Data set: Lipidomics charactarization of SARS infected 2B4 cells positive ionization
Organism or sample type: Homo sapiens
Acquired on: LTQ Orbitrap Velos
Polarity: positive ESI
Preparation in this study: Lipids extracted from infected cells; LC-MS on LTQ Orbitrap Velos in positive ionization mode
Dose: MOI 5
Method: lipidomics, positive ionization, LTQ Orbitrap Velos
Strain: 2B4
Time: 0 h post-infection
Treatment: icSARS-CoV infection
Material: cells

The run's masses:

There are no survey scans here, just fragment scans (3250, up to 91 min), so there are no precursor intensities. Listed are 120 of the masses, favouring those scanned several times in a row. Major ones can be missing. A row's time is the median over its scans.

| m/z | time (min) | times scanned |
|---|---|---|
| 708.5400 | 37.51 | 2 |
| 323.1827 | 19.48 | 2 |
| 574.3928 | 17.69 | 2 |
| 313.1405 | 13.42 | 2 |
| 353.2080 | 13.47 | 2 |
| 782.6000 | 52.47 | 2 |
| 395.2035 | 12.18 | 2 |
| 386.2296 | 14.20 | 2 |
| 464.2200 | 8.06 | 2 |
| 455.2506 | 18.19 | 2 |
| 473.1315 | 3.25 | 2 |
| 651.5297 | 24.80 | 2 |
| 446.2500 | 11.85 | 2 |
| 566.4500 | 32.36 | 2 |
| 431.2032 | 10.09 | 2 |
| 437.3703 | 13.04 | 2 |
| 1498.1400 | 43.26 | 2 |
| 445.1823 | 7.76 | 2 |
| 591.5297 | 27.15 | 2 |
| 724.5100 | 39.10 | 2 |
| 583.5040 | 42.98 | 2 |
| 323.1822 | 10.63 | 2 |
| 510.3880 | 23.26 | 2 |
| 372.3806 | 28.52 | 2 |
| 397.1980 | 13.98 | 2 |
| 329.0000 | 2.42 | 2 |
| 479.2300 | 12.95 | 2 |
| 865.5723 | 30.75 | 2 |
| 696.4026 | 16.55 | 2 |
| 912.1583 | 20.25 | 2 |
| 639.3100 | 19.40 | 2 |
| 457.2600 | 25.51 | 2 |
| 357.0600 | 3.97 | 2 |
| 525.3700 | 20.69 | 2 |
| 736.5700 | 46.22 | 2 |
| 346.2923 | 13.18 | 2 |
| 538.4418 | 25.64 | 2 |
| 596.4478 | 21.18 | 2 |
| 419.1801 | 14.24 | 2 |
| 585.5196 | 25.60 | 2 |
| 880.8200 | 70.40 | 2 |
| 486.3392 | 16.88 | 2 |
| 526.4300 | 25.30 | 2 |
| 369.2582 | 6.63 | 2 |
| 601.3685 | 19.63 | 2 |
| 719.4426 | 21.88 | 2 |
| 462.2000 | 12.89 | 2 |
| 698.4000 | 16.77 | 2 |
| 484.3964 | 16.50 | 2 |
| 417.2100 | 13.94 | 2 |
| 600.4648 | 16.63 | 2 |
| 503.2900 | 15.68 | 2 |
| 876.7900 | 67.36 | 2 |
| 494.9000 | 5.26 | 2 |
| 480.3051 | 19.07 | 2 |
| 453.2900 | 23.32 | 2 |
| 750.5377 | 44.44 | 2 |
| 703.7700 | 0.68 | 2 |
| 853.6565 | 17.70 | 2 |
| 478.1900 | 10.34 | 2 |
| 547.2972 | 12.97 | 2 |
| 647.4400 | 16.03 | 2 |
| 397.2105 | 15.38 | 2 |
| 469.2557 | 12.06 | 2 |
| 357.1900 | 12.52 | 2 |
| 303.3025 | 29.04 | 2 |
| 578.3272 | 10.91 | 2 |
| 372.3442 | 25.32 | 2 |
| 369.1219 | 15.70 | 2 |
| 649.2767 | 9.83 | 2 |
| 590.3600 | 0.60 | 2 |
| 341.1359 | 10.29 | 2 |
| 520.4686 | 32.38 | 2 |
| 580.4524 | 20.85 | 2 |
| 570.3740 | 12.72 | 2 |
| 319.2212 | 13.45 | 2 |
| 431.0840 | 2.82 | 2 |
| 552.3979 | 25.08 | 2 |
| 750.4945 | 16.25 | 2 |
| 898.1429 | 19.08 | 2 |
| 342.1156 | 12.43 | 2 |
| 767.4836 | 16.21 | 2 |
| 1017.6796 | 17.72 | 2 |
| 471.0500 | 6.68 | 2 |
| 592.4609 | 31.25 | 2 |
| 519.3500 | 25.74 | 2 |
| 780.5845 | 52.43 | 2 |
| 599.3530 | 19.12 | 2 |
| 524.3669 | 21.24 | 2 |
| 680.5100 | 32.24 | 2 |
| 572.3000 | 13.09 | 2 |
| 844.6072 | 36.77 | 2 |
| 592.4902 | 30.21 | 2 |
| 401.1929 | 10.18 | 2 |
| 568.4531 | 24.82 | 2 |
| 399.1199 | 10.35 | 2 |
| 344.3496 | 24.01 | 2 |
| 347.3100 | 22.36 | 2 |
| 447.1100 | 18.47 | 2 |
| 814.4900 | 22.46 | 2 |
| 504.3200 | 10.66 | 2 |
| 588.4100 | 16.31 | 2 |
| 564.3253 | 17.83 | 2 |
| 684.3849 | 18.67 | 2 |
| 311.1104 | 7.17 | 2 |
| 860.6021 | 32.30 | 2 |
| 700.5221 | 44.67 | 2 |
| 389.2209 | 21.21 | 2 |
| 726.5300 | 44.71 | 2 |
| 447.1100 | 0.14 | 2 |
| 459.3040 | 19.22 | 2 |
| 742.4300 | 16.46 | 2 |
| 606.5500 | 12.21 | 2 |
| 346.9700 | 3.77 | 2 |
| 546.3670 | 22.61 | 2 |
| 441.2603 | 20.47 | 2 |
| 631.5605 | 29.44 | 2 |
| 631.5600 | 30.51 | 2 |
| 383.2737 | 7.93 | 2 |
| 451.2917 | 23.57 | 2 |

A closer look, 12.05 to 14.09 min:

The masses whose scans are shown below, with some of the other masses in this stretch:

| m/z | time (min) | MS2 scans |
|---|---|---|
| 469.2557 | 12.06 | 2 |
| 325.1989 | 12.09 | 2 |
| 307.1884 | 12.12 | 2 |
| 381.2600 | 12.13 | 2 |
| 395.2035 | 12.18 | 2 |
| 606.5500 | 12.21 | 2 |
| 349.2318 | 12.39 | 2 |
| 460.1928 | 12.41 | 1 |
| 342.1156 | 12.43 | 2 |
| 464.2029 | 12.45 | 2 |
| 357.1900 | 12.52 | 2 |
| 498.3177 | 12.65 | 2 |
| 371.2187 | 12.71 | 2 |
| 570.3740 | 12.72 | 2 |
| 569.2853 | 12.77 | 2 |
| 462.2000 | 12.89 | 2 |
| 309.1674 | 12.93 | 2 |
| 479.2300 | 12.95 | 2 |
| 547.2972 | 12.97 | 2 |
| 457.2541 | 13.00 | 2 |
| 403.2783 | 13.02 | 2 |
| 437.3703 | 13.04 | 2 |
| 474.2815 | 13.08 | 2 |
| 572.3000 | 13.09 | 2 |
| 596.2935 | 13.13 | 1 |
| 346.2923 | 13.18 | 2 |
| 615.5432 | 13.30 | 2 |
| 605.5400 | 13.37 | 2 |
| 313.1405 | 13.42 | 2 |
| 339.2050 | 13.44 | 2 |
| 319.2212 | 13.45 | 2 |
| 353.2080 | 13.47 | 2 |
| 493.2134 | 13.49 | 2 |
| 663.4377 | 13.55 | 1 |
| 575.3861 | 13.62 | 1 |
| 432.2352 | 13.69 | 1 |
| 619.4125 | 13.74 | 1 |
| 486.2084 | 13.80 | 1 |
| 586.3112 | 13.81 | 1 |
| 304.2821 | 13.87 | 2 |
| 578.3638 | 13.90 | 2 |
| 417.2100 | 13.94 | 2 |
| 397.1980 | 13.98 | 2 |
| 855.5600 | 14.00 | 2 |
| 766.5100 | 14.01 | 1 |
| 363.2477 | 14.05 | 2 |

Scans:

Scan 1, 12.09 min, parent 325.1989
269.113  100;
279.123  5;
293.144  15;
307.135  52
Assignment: Ion formula probably C18H29O5+. Another ion of the same compound would help confirm this. Some main peaks are unassigned, so the spectrum may be mixed.

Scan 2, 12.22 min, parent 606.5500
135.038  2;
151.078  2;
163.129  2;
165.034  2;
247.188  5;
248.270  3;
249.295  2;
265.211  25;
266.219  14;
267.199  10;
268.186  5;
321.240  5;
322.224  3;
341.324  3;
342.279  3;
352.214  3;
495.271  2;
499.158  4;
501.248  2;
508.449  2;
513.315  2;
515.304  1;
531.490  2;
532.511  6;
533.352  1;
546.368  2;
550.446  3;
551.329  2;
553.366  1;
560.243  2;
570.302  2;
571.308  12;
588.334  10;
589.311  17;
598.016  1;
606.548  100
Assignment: Ion formula probably C39H73O4+. The selected precursor is its M+1 isotope peak.

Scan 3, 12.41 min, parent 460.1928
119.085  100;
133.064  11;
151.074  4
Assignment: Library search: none. Formula candidates: C24H30NO8+ 0.81. Top candidate: [M+NH4]+ of C24H26O8. Low-mass fragments fit 119.085 C9H11+.

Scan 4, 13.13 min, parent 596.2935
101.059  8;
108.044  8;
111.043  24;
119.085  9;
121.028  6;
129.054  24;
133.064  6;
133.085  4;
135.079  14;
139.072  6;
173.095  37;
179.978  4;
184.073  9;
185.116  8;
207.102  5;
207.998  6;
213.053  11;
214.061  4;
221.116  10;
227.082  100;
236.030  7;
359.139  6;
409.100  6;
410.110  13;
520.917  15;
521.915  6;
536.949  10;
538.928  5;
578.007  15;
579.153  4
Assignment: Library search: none. Formula candidates: C30H47NO9P+ 0.13. Low-mass fragments fit 119.085 C9H11+.

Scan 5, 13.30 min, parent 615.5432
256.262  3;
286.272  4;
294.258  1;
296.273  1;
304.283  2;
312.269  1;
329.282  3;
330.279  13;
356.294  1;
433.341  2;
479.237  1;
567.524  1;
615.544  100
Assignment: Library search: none. Formula candidates: C39H71N2O3+ 0.37.

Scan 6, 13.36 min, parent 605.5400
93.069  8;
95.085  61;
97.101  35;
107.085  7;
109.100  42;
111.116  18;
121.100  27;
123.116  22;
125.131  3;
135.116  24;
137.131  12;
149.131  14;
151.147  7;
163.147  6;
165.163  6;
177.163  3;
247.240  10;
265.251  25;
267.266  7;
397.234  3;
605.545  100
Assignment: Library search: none. Formula candidates: C34H73N2O6+ 0.15. Low-mass fragments fit 135.116 C10H15+, 121.100 C9H13+, 109.100 C8H13+, 97.101 C7H13+, 95.085 C7H11+.

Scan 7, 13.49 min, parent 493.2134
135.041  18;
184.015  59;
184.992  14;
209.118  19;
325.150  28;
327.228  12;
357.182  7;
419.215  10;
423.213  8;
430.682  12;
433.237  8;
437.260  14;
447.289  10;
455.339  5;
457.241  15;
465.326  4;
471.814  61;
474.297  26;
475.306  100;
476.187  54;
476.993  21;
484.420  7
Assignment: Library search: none. Formula: undetermined. Losses from the precursor: NH3 to 476.187, C2H2O3 to 419.215.

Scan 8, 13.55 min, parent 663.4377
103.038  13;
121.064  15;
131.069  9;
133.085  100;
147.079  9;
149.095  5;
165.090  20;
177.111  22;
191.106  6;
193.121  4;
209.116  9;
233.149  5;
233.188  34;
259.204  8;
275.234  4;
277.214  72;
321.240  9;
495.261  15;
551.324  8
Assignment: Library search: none. Formula candidates: C33H63N2O11+ 0.11. Low-mass fragments fit 103.038 C4H7O3+.

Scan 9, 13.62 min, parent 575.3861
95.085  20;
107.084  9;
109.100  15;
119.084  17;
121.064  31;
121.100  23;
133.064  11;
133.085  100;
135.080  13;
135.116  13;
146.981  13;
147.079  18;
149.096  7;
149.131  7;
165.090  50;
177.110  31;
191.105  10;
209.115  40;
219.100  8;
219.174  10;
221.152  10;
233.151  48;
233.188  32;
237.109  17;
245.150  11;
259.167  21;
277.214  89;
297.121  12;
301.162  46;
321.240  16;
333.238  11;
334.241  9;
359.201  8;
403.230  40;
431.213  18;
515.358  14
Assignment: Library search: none. Formula candidates: C29H55N2O9+ 0.26. Low-mass fragments fit 135.080 C9H11O+, 121.100 C9H13+, 119.084 C9H11+, 109.100 C8H13+, 95.085 C7H11+.

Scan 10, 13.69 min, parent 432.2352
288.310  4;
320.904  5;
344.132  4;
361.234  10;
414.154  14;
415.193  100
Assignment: Ion formula probably C24H34NO6+. This scan alone may not settle the call. Some main peaks are unassigned, so the spectrum may be mixed.

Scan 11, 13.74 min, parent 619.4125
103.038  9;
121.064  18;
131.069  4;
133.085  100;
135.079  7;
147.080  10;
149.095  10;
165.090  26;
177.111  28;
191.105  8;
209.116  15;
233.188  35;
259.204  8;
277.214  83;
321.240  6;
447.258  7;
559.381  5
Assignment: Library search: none. Formula candidates: C31H59N2O10+ 0.21. Low-mass fragments fit 103.038 C4H7O3+.

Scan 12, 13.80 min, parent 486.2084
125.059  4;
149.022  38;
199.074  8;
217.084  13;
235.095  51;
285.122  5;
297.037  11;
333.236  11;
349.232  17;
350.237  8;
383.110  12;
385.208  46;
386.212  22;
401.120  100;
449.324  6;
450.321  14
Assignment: Ion formula probably C26H32NO8+. This scan alone may not settle the call.

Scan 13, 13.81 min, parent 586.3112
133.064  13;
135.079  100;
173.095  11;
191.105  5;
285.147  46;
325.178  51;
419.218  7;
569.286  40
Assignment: [M+NH4]+ of C36H40O6; a weak lead is CC(C)(c1ccc(O)cc1)c1ccc(OCC(O)COc2ccc(C(C)(C)c3ccc(OCC4CO4)cc3)cc2)cc1 or something close to it. Class: Benzene and substituted derivatives.
Chance of each structure for C36H40O6 [M+NH4]+:
  CC(C)(c1ccc(O)cc1)c1ccc(OCC(O)COc2ccc(C(C)(C)c3ccc(OCC4CO4)cc3)cc2)cc1, p=22%
  CC1(C)c2ccc(cc2)OCC(O)COc2ccc(cc2)C(C)(C)c2ccc(cc2)OCC(O)COc2ccc1cc2, p=22%
  something else, p=56%

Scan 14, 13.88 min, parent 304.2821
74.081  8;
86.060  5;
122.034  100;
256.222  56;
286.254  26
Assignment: Ion formula probably C17H38NO3+. This scan alone may not settle the call. Some main peaks are unassigned, so the spectrum may be mixed.

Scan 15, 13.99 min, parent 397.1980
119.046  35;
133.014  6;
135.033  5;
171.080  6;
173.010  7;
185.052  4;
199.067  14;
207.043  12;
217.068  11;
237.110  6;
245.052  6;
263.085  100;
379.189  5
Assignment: Ion formula C24H29O5+; adduct and structure open. This scan alone may not settle the call. Some main peaks are unassigned, so the spectrum may be mixed.

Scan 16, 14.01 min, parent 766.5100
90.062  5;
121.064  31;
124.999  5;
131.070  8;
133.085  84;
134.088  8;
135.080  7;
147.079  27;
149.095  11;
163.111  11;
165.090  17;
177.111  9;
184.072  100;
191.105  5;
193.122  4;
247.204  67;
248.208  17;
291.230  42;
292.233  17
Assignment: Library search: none. Formula: undetermined. Low-mass fragments fit 135.080 C9H11O+, 131.070 C6H11O3+.

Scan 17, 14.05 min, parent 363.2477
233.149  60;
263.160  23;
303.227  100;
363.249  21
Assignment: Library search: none. Formula candidates: C17H35N2O6+ 0.32; C20H36NaO4+ 0.16. Losses from the precursor: C2H4O2 to 303.227.

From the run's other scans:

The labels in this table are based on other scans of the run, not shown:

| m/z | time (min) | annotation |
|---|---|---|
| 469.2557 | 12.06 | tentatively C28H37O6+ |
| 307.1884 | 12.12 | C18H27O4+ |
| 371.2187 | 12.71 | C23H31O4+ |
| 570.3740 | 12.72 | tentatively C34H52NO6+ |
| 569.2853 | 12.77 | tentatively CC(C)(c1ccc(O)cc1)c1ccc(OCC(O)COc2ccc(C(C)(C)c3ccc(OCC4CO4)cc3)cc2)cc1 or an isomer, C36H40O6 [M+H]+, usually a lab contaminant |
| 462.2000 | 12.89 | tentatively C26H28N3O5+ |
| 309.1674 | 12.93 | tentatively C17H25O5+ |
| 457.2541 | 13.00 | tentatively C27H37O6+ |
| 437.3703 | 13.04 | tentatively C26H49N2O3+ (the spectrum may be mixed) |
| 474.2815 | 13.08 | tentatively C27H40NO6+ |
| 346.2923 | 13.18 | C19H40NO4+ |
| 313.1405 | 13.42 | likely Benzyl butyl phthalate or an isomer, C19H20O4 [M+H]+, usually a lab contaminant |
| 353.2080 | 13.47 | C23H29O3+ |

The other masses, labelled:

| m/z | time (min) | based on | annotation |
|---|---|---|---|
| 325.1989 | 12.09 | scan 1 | tentatively C18H29O5+ (the spectrum may be mixed) |
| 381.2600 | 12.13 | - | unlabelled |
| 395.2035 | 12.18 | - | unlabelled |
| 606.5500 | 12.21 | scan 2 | perhaps an isotope peak of C39H73O4+ |
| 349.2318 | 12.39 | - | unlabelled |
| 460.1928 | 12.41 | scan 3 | unlabelled |
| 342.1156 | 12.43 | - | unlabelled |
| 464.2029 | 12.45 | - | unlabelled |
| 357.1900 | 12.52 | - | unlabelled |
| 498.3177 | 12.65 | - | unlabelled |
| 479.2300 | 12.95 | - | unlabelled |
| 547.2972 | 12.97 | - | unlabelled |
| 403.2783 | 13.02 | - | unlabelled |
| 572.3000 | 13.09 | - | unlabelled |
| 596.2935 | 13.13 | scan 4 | unlabelled |
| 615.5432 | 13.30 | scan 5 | unlabelled |
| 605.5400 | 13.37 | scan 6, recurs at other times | unlabelled (perhaps background, or a peak's tail) |
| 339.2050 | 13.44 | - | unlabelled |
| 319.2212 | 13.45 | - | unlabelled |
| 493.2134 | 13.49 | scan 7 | unlabelled |
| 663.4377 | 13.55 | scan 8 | unlabelled |
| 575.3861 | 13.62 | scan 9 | unlabelled |
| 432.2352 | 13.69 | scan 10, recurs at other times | tentatively C24H34NO6+ (the spectrum may be mixed) (perhaps background, or a peak's tail) |
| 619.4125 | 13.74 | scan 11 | unlabelled |
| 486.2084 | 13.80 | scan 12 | tentatively C26H32NO8+ |
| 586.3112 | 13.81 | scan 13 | tentatively CC(C)(c1ccc(O)cc1)c1ccc(OCC(O)COc2ccc(C(C)(C)c3ccc(OCC4CO4)cc3)cc2)cc1 or an isomer, C36H40O6 [M+NH4]+, usually a lab contaminant |
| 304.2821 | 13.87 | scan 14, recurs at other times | tentatively C17H38NO3+ (the spectrum may be mixed) (perhaps background, or a peak's tail) |
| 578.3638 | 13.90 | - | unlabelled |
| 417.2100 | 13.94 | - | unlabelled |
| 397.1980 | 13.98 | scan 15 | probably C24H29O5+ (the spectrum may be mixed) |
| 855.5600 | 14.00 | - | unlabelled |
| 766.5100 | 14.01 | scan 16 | unlabelled |
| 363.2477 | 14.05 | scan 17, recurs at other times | unlabelled (perhaps background, or a peak's tail) |